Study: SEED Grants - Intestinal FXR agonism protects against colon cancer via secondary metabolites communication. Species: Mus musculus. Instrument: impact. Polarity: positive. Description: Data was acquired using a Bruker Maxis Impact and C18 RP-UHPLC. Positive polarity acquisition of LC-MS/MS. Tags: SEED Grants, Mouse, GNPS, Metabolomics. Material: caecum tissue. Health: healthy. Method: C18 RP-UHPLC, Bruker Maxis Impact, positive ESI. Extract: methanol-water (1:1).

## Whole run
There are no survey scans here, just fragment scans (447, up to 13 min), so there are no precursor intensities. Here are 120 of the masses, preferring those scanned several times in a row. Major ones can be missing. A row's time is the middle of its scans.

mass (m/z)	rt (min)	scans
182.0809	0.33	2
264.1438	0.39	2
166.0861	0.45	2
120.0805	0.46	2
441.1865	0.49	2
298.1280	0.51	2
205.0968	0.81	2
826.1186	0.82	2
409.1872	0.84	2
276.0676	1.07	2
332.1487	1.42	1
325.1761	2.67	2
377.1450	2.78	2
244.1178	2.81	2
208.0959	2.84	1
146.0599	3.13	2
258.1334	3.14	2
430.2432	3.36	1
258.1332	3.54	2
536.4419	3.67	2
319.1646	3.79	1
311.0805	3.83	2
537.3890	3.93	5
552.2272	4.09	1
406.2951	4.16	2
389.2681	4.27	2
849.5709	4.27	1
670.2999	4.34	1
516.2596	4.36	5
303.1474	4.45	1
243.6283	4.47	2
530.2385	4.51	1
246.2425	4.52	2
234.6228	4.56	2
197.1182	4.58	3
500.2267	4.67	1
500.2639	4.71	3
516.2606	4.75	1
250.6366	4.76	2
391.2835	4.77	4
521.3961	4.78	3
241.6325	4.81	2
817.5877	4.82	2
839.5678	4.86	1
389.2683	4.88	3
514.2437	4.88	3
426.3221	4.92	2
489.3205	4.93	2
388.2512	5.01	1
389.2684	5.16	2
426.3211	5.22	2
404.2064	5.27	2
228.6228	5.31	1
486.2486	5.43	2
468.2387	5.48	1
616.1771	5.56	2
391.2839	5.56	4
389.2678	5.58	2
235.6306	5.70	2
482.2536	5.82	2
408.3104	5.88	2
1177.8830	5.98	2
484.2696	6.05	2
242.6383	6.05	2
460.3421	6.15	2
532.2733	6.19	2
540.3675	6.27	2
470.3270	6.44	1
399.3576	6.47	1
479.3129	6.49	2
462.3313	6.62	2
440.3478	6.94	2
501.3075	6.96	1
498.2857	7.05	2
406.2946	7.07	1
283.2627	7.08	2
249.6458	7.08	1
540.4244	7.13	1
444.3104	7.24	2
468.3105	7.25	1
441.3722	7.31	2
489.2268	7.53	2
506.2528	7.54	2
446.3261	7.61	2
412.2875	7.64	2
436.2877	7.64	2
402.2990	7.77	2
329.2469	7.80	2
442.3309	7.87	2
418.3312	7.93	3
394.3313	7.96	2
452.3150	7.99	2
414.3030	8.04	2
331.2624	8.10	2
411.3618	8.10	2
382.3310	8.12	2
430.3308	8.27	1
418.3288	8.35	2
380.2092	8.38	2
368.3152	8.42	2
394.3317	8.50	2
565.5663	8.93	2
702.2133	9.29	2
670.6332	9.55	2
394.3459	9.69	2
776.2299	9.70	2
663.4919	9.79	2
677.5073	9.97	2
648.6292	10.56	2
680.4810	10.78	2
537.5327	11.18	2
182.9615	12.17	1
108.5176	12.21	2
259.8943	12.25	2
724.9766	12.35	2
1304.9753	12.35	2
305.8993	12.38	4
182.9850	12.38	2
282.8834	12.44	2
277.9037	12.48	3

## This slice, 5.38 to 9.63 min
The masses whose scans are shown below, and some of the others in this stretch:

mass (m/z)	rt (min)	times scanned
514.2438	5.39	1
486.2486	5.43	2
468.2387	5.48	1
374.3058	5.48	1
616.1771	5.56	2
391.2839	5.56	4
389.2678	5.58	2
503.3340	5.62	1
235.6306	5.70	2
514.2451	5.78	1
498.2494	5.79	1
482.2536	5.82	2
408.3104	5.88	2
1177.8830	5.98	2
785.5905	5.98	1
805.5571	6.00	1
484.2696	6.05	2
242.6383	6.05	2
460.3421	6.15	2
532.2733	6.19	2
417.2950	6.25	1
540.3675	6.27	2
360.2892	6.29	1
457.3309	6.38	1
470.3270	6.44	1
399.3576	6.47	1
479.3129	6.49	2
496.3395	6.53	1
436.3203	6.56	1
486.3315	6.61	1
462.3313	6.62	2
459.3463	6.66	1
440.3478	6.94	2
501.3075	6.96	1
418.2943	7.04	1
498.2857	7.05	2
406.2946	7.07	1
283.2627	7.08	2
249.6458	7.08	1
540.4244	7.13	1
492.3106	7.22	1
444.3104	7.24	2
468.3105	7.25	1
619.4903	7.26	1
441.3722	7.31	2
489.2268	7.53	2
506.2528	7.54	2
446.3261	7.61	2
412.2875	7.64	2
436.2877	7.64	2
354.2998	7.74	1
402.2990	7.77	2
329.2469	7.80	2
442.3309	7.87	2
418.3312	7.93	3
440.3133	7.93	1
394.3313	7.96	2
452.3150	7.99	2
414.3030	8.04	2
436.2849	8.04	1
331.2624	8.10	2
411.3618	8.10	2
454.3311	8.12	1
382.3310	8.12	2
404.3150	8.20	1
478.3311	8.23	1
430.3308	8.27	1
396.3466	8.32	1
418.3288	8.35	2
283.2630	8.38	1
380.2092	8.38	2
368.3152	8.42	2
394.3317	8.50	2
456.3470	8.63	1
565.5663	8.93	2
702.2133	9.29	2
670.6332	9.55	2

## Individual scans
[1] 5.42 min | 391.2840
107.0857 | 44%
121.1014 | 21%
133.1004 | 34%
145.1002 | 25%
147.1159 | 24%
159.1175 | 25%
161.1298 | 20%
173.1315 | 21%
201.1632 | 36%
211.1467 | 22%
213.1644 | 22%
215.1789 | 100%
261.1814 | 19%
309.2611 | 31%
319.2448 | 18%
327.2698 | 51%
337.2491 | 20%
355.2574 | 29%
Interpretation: Likely formula C24H38O4 ([M+H]+, ion C24H39O4+). Estimated probability 0.81. Class: Steroids and steroid derivatives.
Peak assignments:
- m/z 107.0857 C8H11+
- m/z 121.1014 C9H13+
- m/z 133.1004 C10H13+
- m/z 145.1002 C11H13+
- m/z 147.1159 C11H15+
- m/z 173.1315 C13H17+
- m/z 201.1632 C15H21+
- m/z 211.1467 C16H19+
- m/z 215.1789 C16H23+

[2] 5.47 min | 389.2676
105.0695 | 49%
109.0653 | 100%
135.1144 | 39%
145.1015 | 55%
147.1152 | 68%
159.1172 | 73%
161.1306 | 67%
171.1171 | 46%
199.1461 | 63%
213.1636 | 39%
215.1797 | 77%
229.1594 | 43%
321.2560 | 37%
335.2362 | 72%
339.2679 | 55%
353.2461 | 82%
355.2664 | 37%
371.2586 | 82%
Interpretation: Composition C24H37O4+; not identified further.

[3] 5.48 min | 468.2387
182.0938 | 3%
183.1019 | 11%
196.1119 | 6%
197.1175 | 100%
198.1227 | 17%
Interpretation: Tentative formulas, best first: C22H39NNaO6S+, score 0.25.

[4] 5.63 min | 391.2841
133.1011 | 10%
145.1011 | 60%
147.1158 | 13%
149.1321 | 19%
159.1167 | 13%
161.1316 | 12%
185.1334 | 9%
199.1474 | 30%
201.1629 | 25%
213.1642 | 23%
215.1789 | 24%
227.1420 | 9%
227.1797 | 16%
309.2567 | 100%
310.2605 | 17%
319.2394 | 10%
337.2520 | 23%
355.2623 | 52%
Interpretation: [M+H]+, C24H38O4, C12(C)CCC(O)CC1CCC1C2CC(=O)C2(C)C(C(C)CCC(=O)O)CCC12, 12-Ketolithocholic acid [level 2]. Belongs to Lipids and lipid-like molecules / Steroids and steroid derivatives.
Peak assignments:
- m/z 133.1011 C10H13+
- m/z 145.1011 C11H13+
- m/z 147.1158 C11H15+
- m/z 149.1321 C11H17+
- m/z 159.1167 C12H15+
- m/z 161.1316 C12H17+
- m/z 199.1474 C15H19+
- m/z 201.1629 C15H21+
- m/z 213.1642 C16H21+
- m/z 215.1789 C16H23+
- m/z 227.1797 C17H23+
- m/z 309.2567 C23H33+
- m/z 337.2520 C24H33O+
- m/z 355.2623 C24H35O2+

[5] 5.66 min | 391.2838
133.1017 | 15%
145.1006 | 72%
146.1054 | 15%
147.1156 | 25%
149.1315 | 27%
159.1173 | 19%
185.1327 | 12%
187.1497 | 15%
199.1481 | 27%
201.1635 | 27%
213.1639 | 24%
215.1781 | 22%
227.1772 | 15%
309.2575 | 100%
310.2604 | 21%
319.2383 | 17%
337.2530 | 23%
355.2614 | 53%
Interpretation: Putatively 12-Ketolithocholic acid (C24H38O4, [M+H]+): CC(CCC(=O)O)C1CCC2C3CCC4CC(O)CCC4(C)C3CC(=O)C12C No standard was run, so an isomer is possible. Compound class: Steroids and steroid derivatives.
Peak assignments:
- m/z 133.1017 C10H13+
- m/z 145.1006 C11H13+
- m/z 147.1156 C11H15+
- m/z 149.1315 C11H17+
- m/z 159.1173 C12H15+
- m/z 185.1327 C14H17+
- m/z 199.1481 C15H19+
- m/z 201.1635 C15H21+
- m/z 213.1639 C16H21+
- m/z 215.1781 C16H23+
- m/z 309.2575 C23H33+
- m/z 337.2530 C24H33O+
- m/z 355.2614 C24H35O2+

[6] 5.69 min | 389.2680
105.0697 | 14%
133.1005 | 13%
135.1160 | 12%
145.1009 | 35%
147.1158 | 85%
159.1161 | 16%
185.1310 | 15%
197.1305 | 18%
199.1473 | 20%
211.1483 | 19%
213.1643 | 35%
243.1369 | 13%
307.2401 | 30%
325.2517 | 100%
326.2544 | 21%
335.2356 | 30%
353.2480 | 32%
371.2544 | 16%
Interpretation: [M+H]+ of C24H36O4; best candidate, uncertain: 3,12-Diketocholanic acid, CC(CCC(=O)O)C1CCC2C3CCC4CC(=O)CCC4(C)C3CC(=O)C12C. Estimated probability 0.68. Class: Steroids and steroid derivatives.
Peak assignments:
- m/z 105.0697 C8H9+
- m/z 133.1005 C10H13+
- m/z 135.1160 C10H15+
- m/z 145.1009 C11H13+
- m/z 147.1158 C11H15+
- m/z 159.1161 C12H15+
- m/z 199.1473 C15H19+
- m/z 211.1483 C16H19+
- m/z 243.1369 C16H19O2+
- m/z 325.2517 C23H33O+
- m/z 335.2356 C24H31O+
- m/z 353.2480 C24H33O2+
Chance of each structure for C24H36O4 [M+H]+:
- 3,12-Diketocholanic acid, CC(CCC(=O)O)C1CCC2C3CCC4CC(=O)CCC4(C)C3CC(=O)C12C: 0.68
- 7,12-Dioxo-5beta-cholan-24-oic acid, CC(CCC(=O)O)C1CCC2C3C(=O)CC4CCCCC4(C)C3CC(=O)C12C: 0.03
- other: 0.29

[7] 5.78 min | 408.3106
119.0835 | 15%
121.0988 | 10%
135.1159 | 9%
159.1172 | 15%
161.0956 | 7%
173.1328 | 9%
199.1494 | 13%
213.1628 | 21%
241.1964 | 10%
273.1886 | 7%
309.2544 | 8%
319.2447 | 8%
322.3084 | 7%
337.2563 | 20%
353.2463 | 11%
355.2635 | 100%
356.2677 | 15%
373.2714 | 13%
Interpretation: Likely formula C24H38O4 ([M+NH4]+, ion C24H42NO4+). Estimated probability 0.84. Class: Steroids and steroid derivatives. This scan alone may not settle the call.
Peak assignments:
- m/z 135.1159 C10H15+
- m/z 159.1172 C12H15+
- m/z 161.0956 C11H13O+
- m/z 173.1328 C13H17+
- m/z 213.1628 C16H21+
- m/z 322.3084 C21H40NO+
- m/z 355.2635 C24H35O2+
- m/z 373.2714 C24H37O3+
Chance of each structure:
- 7alpha-hydroxy-3-oxo-5beta-cholan-24-oate, CC(CCC(=O)O)C1CCC2C3C(O)CC4CC(=O)CCC4(C)C3CCC12C as [M+NH4]+: 0.25
- 3a,7k-chenodeoxy-cholic-acid, CC(CCC(=O)O)C1CCC2C3C(=O)CC4CC(O)CCC4(C)C3CCC12C as [M+NH4]+: 0.11
- 12alpha-hydroxy-3-oxo-5beta-cholan-24-oate, CC(CCC(=O)O)C1CCC2C3CCC4CC(=O)CCC4(C)C3CC(O)C12C as [M+NH4]+: 0.09
- CC(CCC(=O)O)C1CCC2C3C(O)CC4CC(N)CCC4(C)C3CC(O)C12C as [M+H]+: 0.05
- 12-Ketolithocholic acid, CC(CCC(=O)O)C1CCC2C3CCC4CC(O)CCC4(C)C3CC(=O)C12C as [M+NH4]+: 0.03
- other: 0.47

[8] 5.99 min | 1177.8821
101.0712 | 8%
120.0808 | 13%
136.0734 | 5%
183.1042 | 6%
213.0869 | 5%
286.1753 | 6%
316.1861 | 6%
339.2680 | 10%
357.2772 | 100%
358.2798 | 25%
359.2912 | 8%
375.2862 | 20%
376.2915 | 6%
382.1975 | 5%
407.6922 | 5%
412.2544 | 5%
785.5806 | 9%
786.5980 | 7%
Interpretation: Fragments with one fitting formula: 120.0808 C8H10N+, 101.0712 C4H9N2O+.

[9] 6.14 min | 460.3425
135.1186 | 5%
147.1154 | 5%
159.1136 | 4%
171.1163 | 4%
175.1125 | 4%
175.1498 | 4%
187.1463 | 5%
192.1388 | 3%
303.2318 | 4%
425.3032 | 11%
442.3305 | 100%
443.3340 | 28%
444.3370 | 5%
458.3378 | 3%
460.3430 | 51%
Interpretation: Likely formula C28H45NO4 ([M+H]+, ion C28H46NO4+). Estimated probability 0.78.
Peak assignments:
- m/z 303.2318 C20H31O2+
- m/z 425.3032 C28H41O3+
- m/z 442.3305 C28H44NO3+

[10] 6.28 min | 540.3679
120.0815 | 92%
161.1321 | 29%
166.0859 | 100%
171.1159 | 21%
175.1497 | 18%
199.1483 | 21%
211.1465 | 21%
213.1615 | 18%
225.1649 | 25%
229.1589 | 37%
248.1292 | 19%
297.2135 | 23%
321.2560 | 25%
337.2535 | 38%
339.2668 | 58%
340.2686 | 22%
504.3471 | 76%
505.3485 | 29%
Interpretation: [M+H]+ of C33H49NO5; best candidate, uncertain: Phe-DCA, CC(CCC(=O)NC(Cc1ccccc1)C(=O)O)C1CCC2C3CCC4CC(O)CCC4(C)C3CC(O)C12C. Estimated probability 0.69. Class: Steroids and steroid derivatives.
Peak assignments:
- m/z 120.0815 C8H10N+
- m/z 161.1321 C12H17+
- m/z 166.0859 C9H12NO2+
- m/z 171.1159 C13H15+
- m/z 199.1483 C15H19+
- m/z 229.1589 C16H21O+
- m/z 321.2560 C24H33+
- m/z 339.2668 C24H35O+
- m/z 504.3471 C33H46NO3+
Chance of each structure for C33H49NO5 [M+H]+:
- Phe-DCA, CC(CCC(=O)NC(Cc1ccccc1)C(=O)O)C1CCC2C3CCC4CC(O)CCC4(C)C3CC(O)C12C: 0.69
- Phenylalanine conjugated chenodeoxycholic acid, CC(CCC(=O)NC(Cc1ccccc1)C(=O)O)C1CCC2C3C(O)CC4CC(O)CCC4(C)C3CCC12C: 0.04
- other: 0.27

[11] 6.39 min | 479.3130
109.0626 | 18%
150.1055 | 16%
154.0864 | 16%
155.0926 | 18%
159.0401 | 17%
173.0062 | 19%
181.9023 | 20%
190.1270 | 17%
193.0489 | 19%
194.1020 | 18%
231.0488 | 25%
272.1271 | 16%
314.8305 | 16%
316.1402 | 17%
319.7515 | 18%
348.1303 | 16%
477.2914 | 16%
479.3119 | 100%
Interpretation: Tentative composition C29H44NaO4+. This scan alone may not settle the call. Some main peaks are unassigned, so the spectrum may be mixed.

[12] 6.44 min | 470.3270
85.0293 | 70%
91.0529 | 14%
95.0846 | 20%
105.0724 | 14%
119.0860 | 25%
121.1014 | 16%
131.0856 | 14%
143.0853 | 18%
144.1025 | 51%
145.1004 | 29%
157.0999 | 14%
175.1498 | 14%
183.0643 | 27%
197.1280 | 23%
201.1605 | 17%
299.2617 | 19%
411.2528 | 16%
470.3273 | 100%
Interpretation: Tentative composition C29H44NO4+. This scan alone may not settle the call.

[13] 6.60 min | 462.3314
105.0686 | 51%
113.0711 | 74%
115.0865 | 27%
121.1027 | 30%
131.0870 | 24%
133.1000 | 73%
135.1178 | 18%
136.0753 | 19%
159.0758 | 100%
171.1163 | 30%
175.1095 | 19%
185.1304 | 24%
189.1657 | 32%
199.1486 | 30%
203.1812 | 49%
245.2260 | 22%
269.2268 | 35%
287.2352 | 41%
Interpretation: Likely formula C26H43N3O4 ([M+H]+, ion C26H44N3O4+). Estimated probability 0.93. Class: Carboxylic acids and derivatives.
Peak assignments:
- m/z 113.0711 C5H9N2O+
- m/z 115.0865 C5H11N2O+
- m/z 133.1000 C10H13+
- m/z 136.0753 C8H10NO+
- m/z 159.0758 C6H11N2O3+
- m/z 171.1163 C13H15+
- m/z 175.1095 C10H13N3+•
- m/z 199.1486 C15H19+
- m/z 245.2260 C18H29+
- m/z 269.2268 C20H29+

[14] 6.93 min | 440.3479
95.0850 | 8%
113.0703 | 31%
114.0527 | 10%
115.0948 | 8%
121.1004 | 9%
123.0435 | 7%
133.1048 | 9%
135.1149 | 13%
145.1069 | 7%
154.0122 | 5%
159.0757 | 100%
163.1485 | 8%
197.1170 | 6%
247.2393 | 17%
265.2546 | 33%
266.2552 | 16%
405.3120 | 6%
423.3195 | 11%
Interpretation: Likely formula C24H45N3O4 ([M+H]+, ion C24H46N3O4+). Estimated probability 0.77. Class: Carboxylic acids and derivatives.
Peak assignments:
- m/z 95.0850 C7H11+
- m/z 113.0703 C5H9N2O+
- m/z 121.1004 C9H13+
- m/z 123.0435 C7H7O2+
- m/z 154.0122 C6H4NO4+
- m/z 159.0757 C6H11N2O3+
- m/z 163.1485 C12H19+
- m/z 197.1170 C11H17O3+
- m/z 423.3195 C24H43N2O4+

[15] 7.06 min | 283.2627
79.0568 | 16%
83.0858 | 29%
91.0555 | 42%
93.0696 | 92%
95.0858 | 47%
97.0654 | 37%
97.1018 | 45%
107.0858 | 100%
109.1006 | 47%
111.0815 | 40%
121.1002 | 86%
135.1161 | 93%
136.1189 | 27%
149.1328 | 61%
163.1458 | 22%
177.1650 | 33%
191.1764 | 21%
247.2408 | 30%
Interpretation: Likely formula C18H34O2 ([M+H]+, ion C18H35O2+). Estimated probability 0.86. Class: Fatty Acyls.
Peak assignments:
- m/z 83.0858 C6H11+
- m/z 93.0696 C7H9+
- m/z 95.0858 C7H11+
- m/z 97.0654 C6H9O+
- m/z 97.1018 C7H13+
- m/z 107.0858 C8H11+
- m/z 109.1006 C8H13+
- m/z 121.1002 C9H13+
- m/z 135.1161 C10H15+
- m/z 149.1328 C11H17+
- m/z 247.2408 C18H31+

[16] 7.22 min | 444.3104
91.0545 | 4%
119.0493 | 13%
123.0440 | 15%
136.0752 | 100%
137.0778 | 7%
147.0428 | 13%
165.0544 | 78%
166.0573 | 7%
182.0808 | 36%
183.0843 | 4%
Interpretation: C27H41NO4, seen as [M+H]+: FA 18:2 amide of tyrosine. Belongs to N-acyl amide.
Peak assignments:
- m/z 91.0545 C7H7+
- m/z 119.0493 C8H7O+
- m/z 123.0440 C7H7O2+
- m/z 136.0752 C8H10NO+
- m/z 147.0428 C9H7O2+
- m/z 165.0544 C9H9O3+
- m/z 182.0808 C9H12NO3+

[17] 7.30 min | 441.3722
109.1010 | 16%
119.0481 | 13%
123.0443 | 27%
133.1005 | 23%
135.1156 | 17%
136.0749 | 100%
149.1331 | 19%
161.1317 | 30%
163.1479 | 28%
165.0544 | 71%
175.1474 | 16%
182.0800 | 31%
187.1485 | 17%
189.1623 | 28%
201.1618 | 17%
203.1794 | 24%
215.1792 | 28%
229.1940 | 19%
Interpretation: Composition C30H49O2+; not identified further. Estimated probability 0.99.
Peak assignments:
- m/z 109.1010 C8H13+
- m/z 119.0481 C8H7O+
- m/z 123.0443 C7H7O2+
- m/z 133.1005 C10H13+
- m/z 135.1156 C10H15+
- m/z 149.1331 C11H17+
- m/z 161.1317 C12H17+
- m/z 163.1479 C12H19+
- m/z 175.1474 C13H19+
- m/z 187.1485 C14H19+
- m/z 203.1794 C15H23+
- m/z 215.1792 C16H23+
- m/z 229.1940 C17H25+
Chance of each structure for C30H48O2 [M+H]+:
- Soyaspongenol C, CC1(C)C=CC2(C)CCC3(C)C(=CCC4C5(C)CCC(O)C(C)(CO)C5CCC43C)C2C1: 0.27
- allobetulone, CC1(C)CCC23CCC4(C)C(CCC5C6(C)CCC(=O)C(C)(C)C6CCC54C)C2C1OC3: 0.11
- betulone, C=C(C)C1CCC2(CO)CCC3(C)C(CCC4C5(C)CCC(=O)C(C)(C)C5CCC43C)C12: 0.11
- other: 0.51

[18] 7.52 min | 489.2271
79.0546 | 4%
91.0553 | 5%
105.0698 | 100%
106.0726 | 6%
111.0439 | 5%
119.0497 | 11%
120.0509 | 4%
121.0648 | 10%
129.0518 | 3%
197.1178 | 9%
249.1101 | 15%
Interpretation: Tentative composition C30H33O6+. This ion alone may not settle the call. Estimated probability 0.81.
Peak assignments:
- m/z 105.0698 C8H9+
- m/z 111.0439 C6H7O2+
- m/z 119.0497 C8H7O+
- m/z 121.0648 C8H9O+
- m/z 197.1178 C11H17O3+

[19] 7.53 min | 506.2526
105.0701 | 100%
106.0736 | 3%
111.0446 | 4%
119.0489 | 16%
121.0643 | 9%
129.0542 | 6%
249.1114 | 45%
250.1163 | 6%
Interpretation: [M+NH4]+ of C30H32O6; a weak lead is Cc1ccc(C2OCC(C3OC(c4ccc(C)cc4)OC4COC(c5ccc(C)cc5)OC43)O2)cc1 or something close to it. Estimated probability 0.51.
Peak assignments:
- m/z 105.0701 C8H9+
- m/z 111.0446 C6H7O2+
- m/z 119.0489 C8H7O+
- m/z 121.0643 C8H9O+
- m/z 129.0542 C6H9O3+
- m/z 249.1114 C14H17O4+
Chance of each structure for C30H32O6 [M+NH4]+:
- Cc1ccc(C2OCC(C3OC(c4ccc(C)cc4)OC4COC(c5ccc(C)cc5)OC43)O2)cc1: 0.19
- other: 0.81

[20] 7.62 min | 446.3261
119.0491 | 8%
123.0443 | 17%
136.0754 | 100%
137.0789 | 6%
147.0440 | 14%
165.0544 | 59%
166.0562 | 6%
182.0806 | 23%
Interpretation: Composition C27H44NO4+; not identified further. Estimated probability 1.00. Class: Carboxylic acids and derivatives.
Peak assignments:
- m/z 119.0491 C8H7O+
- m/z 123.0443 C7H7O2+
- m/z 136.0754 C8H10NO+
- m/z 147.0440 C9H7O2+
- m/z 165.0544 C9H9O3+
- m/z 182.0806 C9H12NO3+

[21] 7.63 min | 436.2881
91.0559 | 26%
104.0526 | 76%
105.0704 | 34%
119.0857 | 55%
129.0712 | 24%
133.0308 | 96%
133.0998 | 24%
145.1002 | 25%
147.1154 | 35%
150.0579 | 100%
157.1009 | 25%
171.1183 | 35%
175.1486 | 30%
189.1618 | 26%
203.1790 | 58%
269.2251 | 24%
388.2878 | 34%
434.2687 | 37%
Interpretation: Likely formula C25H41NO3S ([M+H]+, ion C25H42NO3S+). Estimated probability 0.98. Class: Carboxylic acids and derivatives.
Peak assignments:
- m/z 104.0526 C4H10NS+
- m/z 105.0704 C8H9+
- m/z 119.0857 C9H11+
- m/z 133.0308 C5H9O2S+
- m/z 145.1002 C11H13+
- m/z 150.0579 C5H12NO2S+
- m/z 157.1009 C12H13+
- m/z 175.1486 C13H19+
- m/z 203.1790 C15H23+
- m/z 269.2251 C20H29+

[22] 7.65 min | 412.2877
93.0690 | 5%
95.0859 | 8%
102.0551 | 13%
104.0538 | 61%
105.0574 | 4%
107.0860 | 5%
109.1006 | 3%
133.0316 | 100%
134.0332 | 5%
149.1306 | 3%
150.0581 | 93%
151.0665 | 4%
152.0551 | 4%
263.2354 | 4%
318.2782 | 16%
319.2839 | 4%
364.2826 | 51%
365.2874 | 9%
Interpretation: Composition C23H42NO3S+; not identified further. Estimated probability 1.00. Class: Carboxylic acids and derivatives.
Peak assignments:
- m/z 93.0690 C7H9+
- m/z 95.0859 C7H11+
- m/z 102.0551 C4H8NO2+
- m/z 107.0860 C8H11+
- m/z 133.0316 C5H9O2S+
- m/z 150.0581 C5H12NO2S+
- m/z 263.2354 C18H31O+
- m/z 318.2782 C21H36NO+
- m/z 364.2826 C22H38NO3+

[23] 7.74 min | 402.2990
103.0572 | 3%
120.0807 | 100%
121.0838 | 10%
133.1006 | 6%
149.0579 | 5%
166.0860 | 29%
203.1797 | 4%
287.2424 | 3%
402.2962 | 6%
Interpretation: Likely formula C25H39NO3 ([M+H]+, ion C25H40NO3+). Estimated probability 0.98. Class: Carboxylic acids and derivatives.
Peak assignments:
- m/z 120.0807 C8H10N+
- m/z 133.1006 C10H13+
- m/z 166.0860 C9H12NO2+
- m/z 402.2962 precursor

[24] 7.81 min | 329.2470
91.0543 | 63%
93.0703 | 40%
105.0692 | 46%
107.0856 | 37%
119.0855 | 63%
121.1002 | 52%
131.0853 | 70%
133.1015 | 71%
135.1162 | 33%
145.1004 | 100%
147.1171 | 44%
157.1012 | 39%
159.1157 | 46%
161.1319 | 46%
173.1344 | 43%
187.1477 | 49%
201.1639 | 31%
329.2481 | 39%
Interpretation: Composition C22H33O2+; not identified further. Estimated probability 1.00. Class: Fatty Acyls.
Peak assignments:
- m/z 91.0543 C7H7+
- m/z 93.0703 C7H9+
- m/z 105.0692 C8H9+
- m/z 107.0856 C8H11+
- m/z 119.0855 C9H11+
- m/z 121.1002 C9H13+
- m/z 131.0853 C10H11+
- m/z 133.1015 C10H13+
- m/z 135.1162 C10H15+
- m/z 145.1004 C11H13+
- m/z 147.1171 C11H15+
- m/z 157.1012 C12H13+
- m/z 159.1157 C12H15+
- m/z 161.1319 C12H17+
- m/z 187.1477 C14H19+
- m/z 201.1639 C15H21+
- m/z 329.2481 precursor

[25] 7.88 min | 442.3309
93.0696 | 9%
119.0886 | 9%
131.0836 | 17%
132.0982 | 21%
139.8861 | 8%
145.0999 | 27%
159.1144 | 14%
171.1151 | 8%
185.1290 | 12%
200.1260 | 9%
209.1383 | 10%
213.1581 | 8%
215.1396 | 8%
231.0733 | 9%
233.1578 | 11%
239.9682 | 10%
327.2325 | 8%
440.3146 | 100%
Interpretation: Tentative composition C28H44NO3+.

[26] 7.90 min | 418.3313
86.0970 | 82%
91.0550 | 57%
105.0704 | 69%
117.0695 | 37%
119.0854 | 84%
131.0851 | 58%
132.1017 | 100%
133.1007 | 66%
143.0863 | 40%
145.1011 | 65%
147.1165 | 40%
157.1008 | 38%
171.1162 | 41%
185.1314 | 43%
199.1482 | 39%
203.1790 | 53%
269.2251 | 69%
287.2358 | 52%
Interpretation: FA 20:4 amide of leucine, C26H43NO3, [M+H]+ (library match). Belongs to N-acyl amide.
Peak assignments:
- m/z 86.0970 C5H12N+
- m/z 91.0550 C7H7+
- m/z 105.0704 C8H9+
- m/z 117.0695 C9H9+
- m/z 119.0854 C9H11+
- m/z 131.0851 C10H11+
- m/z 132.1017 C6H14NO2+
- m/z 133.1007 C10H13+
- m/z 145.1011 C11H13+
- m/z 147.1165 C11H15+
- m/z 157.1008 C12H13+
- m/z 171.1162 C13H15+
- m/z 185.1314 C14H17+
- m/z 199.1482 C15H19+
- m/z 203.1790 C15H23+
- m/z 269.2251 C20H29+
- m/z 287.2358 C20H31O+

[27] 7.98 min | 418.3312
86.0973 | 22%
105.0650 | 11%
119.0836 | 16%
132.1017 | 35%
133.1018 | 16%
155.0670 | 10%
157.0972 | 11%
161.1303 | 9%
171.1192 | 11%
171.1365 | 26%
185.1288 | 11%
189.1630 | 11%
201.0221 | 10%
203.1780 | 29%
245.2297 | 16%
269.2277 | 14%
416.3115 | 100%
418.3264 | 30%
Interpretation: Composition C26H44NO3+; not identified further.

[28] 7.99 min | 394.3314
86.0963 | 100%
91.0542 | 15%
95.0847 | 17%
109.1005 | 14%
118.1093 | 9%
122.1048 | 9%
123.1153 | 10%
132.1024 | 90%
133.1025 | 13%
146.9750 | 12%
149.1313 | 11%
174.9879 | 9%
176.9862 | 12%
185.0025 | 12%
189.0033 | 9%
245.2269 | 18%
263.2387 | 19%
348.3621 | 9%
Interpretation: Probably FA 18:2 amide of leucine, C24H43NO3, as [M+H]+. Estimated probability 0.76.
Peak assignments:
- m/z 86.0963 C5H12N+
- m/z 91.0542 C7H7+
- m/z 95.0847 C7H11+
- m/z 109.1005 C8H13+
- m/z 132.1024 C6H14NO2+
- m/z 149.1313 C11H17+

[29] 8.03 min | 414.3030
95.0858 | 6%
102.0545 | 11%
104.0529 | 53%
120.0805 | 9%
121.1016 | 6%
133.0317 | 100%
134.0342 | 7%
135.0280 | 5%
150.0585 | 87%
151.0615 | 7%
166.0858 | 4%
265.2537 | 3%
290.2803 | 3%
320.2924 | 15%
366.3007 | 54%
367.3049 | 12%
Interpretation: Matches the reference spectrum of FA 18:1 amide of methionine: C23H43NO3S, ion [M+H]+. Belongs to N-acyl amide.
Peak assignments:
- m/z 95.0858 C7H11+
- m/z 102.0545 C4H8NO2+
- m/z 104.0529 C4H10NS+
- m/z 120.0805 C8H10N+
- m/z 121.1016 C9H13+
- m/z 133.0317 C5H9O2S+
- m/z 150.0585 C5H12NO2S+
- m/z 366.3007 C22H40NO3+

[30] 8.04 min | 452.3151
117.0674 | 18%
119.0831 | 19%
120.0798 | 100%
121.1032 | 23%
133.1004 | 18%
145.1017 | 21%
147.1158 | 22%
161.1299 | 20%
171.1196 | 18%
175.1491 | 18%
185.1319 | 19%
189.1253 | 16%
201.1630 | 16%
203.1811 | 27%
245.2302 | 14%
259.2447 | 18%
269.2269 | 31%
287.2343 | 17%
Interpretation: Tentatively the lipid FA 20:4 amide of phenylalanine (C29H41NO3, [M+H]+).

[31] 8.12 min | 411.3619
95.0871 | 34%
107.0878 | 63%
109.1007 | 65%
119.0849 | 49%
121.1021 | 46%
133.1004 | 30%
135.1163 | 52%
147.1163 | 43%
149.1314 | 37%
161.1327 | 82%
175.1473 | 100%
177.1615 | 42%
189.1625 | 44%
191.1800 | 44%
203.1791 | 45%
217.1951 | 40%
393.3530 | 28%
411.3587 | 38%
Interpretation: Likely formula C29H46O ([M+H]+, ion C29H47O+). Estimated probability 0.82.
Peak assignments:
- m/z 109.1007 C8H13+
- m/z 119.0849 C9H11+
- m/z 133.1004 C10H13+
- m/z 135.1163 C10H15+
- m/z 147.1163 C11H15+
- m/z 149.1314 C11H17+
- m/z 161.1327 C12H17+
- m/z 175.1473 C13H19+
- m/z 189.1625 C14H21+
- m/z 203.1791 C15H23+
- m/z 217.1951 C16H25+
- m/z 411.3587 precursor
Chance of each structure for C29H46O [M+H]+:
- CC1(C)CCC2CCC3(C)C(=CCC4C5(C)CCC(=O)C(C)(C)C5CCC43C)C2C1: 0.29
- CC1CCC2(C)CCC3(C)C(=CCC4C5(C)CCC(=O)C(C)C5CCC43C)C2C1C: 0.03
- other: 0.68

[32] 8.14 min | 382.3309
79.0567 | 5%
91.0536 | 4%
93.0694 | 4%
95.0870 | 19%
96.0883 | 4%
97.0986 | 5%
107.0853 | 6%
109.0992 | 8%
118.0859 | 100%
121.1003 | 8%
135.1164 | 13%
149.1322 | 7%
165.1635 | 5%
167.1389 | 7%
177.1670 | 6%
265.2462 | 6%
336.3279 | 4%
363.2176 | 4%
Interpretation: Likely formula C23H43NO3 ([M+H]+, ion C23H44NO3+). This scan alone may not settle the call. Estimated probability 0.71.
Peak assignments:
- m/z 107.0853 C8H11+
- m/z 118.0859 C5H12NO2+
- m/z 121.1003 C9H13+
- m/z 135.1164 C10H15+
- m/z 149.1322 C11H17+
- m/z 165.1635 C12H21+

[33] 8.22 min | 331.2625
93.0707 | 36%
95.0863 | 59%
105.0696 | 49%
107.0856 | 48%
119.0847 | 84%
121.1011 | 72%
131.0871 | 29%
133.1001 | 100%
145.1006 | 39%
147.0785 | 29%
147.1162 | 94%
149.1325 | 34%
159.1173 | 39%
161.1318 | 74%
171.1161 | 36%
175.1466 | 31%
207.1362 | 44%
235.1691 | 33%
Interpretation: Composition C22H35O2+; not identified further. Estimated probability 1.00.
Peak assignments:
- m/z 95.0863 C7H11+
- m/z 105.0696 C8H9+
- m/z 107.0856 C8H11+
- m/z 119.0847 C9H11+
- m/z 121.1011 C9H13+
- m/z 133.1001 C10H13+
- m/z 145.1006 C11H13+
- m/z 147.1162 C11H15+
- m/z 149.1325 C11H17+
- m/z 159.1173 C12H15+
- m/z 161.1318 C12H17+
- m/z 171.1161 C13H15+
- m/z 235.1691 C15H23O2+

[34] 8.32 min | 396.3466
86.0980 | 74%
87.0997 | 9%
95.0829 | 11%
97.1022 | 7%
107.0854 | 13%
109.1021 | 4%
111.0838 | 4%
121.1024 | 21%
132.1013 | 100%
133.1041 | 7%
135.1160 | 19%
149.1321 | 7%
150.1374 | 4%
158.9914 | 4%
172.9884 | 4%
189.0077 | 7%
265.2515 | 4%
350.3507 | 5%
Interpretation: Probably FA 18:1 amide of leucine, C24H45NO3, as [M+H]+. This scan alone may not settle the call. Estimated probability 0.71.
Peak assignments:
- m/z 107.0854 C8H11+
- m/z 132.1013 C6H14NO2+
- m/z 135.1160 C10H15+
- m/z 149.1321 C11H17+
- m/z 265.2515 C18H33O+

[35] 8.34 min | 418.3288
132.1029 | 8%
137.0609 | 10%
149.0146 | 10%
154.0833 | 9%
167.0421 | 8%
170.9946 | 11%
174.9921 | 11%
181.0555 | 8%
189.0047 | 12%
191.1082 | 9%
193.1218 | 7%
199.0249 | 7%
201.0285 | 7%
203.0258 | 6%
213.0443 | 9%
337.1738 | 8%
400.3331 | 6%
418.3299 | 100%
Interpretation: Appears at about the same time as scan 34, and the two masses fit one molecule, C24H45NO3, as [M+H]+ there and [M+Na]+ here. That would make the ion C24H45NNaO3+.

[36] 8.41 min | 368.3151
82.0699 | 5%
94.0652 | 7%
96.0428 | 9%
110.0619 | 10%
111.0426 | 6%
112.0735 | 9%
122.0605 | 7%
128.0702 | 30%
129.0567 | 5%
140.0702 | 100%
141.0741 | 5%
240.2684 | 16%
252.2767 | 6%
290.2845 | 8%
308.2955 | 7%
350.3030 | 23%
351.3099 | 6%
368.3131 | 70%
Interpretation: Composition C22H42NO3+; not identified further. Estimated probability 0.94.
Peak assignments:
- m/z 94.0652 C6H8N+
- m/z 122.0605 C7H8NO+
- m/z 128.0702 C6H10NO2+
- m/z 140.0702 C7H10NO2+
- m/z 240.2684 C16H34N+
- m/z 290.2845 C20H36N+
- m/z 368.3131 precursor

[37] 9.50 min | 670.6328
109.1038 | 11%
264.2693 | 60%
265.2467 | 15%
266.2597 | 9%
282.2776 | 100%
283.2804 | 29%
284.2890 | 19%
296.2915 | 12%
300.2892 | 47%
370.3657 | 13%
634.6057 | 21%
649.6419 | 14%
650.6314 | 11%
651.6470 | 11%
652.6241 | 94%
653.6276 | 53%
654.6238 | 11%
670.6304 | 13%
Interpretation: Likely formula C41H83NO5 ([M+H]+, ion C41H84NO5+). Estimated probability 0.93.
Peak assignments:
- m/z 282.2776 C18H36NO+
- m/z 300.2892 C18H38NO2+
- m/z 370.3657 C23H48NO2+
- m/z 652.6241 C41H82NO4+
- m/z 670.6304 precursor

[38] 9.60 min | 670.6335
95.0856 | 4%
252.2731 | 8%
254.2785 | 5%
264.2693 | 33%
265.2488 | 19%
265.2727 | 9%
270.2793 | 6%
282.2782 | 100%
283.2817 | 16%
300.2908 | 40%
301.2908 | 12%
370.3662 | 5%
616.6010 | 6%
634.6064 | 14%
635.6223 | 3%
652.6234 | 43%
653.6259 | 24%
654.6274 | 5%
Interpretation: Composition C41H84NO5+; not identified further. This scan alone may not settle the call.

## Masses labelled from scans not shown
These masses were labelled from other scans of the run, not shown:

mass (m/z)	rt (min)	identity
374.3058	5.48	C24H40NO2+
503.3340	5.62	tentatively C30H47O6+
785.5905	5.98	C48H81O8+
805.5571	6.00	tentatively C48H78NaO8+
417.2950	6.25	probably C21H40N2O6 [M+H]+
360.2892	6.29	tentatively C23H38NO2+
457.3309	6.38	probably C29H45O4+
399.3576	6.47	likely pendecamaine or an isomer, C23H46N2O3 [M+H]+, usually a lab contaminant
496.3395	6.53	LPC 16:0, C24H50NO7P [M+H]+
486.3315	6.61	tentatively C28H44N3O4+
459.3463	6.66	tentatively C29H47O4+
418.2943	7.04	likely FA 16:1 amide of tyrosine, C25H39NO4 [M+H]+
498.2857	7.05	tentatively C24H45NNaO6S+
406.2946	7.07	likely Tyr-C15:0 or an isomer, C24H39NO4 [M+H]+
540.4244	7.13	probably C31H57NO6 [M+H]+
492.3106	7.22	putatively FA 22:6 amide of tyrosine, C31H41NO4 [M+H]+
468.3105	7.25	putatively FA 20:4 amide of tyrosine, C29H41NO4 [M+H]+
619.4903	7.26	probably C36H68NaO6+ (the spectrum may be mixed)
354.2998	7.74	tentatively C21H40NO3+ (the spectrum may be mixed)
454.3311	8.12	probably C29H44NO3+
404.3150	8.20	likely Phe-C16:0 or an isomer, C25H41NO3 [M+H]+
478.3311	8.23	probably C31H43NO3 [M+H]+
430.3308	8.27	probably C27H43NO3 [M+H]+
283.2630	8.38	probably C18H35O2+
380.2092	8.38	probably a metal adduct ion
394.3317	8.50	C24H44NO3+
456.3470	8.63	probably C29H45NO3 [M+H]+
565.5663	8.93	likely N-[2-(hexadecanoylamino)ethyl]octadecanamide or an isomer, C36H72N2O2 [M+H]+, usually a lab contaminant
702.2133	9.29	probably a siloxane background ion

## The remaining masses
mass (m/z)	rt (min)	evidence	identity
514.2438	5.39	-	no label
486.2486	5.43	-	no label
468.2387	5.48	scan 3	no label
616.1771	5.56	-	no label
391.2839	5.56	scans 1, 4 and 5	putatively 12-Ketolithocholic acid, C24H38O4 [M+H]+
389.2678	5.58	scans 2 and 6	tentatively 3,12-Diketocholanic acid, C24H36O4 [M+H]+
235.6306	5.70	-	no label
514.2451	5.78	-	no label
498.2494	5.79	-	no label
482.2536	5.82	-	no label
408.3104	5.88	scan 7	probably C24H38O4 [M+NH4]+
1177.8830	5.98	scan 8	no label
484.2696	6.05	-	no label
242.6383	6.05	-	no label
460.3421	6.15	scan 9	probably C28H45NO4 [M+H]+
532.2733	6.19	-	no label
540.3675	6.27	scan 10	tentatively Phe-DCA, C33H49NO5 [M+H]+
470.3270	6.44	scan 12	tentatively C29H44NO4+
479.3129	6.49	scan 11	tentatively C29H44NaO4+ (the spectrum may be mixed)
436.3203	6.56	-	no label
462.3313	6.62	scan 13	probably C26H43N3O4 [M+H]+
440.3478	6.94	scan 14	probably C24H45N3O4 [M+H]+
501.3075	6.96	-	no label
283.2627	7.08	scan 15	probably C18H34O2 [M+H]+
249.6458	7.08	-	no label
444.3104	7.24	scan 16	putatively FA 18:2 amide of tyrosine, C27H41NO4 [M+H]+
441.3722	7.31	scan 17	C30H49O2+
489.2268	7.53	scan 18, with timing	probably [M+H]+ of the molecule that gives 506.2528 (C30H32O6), usually a lab contaminant
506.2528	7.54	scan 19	tentatively Cc1ccc(C2OCC(C3OC(c4ccc(C)cc4)OC4COC(c5ccc(C)cc5)OC43)O2)cc1 or an isomer, C30H32O6 [M+NH4]+, usually a lab contaminant
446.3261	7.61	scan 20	C27H44NO4+
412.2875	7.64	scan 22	C23H42NO3S+
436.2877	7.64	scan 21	probably C25H41NO3S [M+H]+
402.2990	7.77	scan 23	probably C25H39NO3 [M+H]+
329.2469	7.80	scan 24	C22H33O2+
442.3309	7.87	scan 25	tentatively C28H44NO3+
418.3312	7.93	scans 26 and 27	putatively FA 20:4 amide of leucine, C26H43NO3 [M+H]+
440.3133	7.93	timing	probably [M+Na]+ of the molecule that gives 418.3312 (putatively FA 20:4 amide of leucine)
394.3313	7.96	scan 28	likely FA 18:2 amide of leucine, C24H43NO3 [M+H]+
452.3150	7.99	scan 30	tentatively FA 20:4 amide of phenylalanine, C29H41NO3 [M+H]+
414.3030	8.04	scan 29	putatively FA 18:1 amide of methionine, C23H43NO3S [M+H]+
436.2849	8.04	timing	probably [M+Na]+ of the molecule that gives 414.3030 (putatively FA 18:1 amide of methionine)
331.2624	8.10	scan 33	C22H35O2+
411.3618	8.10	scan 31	probably C29H46O [M+H]+
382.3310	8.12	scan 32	probably C23H43NO3 [M+H]+
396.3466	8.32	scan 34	likely FA 18:1 amide of leucine, C24H45NO3 [M+H]+
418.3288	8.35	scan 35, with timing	probably [M+Na]+ of the molecule that gives 396.3466 (likely FA 18:1 amide of leucine)
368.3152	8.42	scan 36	C22H42NO3+
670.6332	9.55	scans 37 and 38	probably C41H83NO5 [M+H]+

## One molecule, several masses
- At 7.54 min, 2 masses probably come from one molecule, tentatively Cc1ccc(C2OCC(C3OC(c4ccc(C)cc4)OC4COC(c5ccc(C)cc5)OC43)O2)cc1 or an isomer (C30H32O6), usually a lab contaminant: 506.2528 [M+NH4]+ and 489.2268 [M+H]+.
- At 7.93 min, 2 masses probably come from one molecule, putatively FA 20:4 amide of leucine (C26H43NO3): 418.3312 [M+H]+ and 440.3133 [M+Na]+.
- At 8.04 min, 2 masses probably come from one molecule, putatively FA 18:1 amide of methionine (C23H43NO3S): 414.3030 [M+H]+ and 436.2849 [M+Na]+.
- At 8.32 min, 2 masses probably come from one molecule, likely FA 18:1 amide of leucine (C24H45NO3): 396.3466 [M+H]+ and 418.3288 [M+Na]+.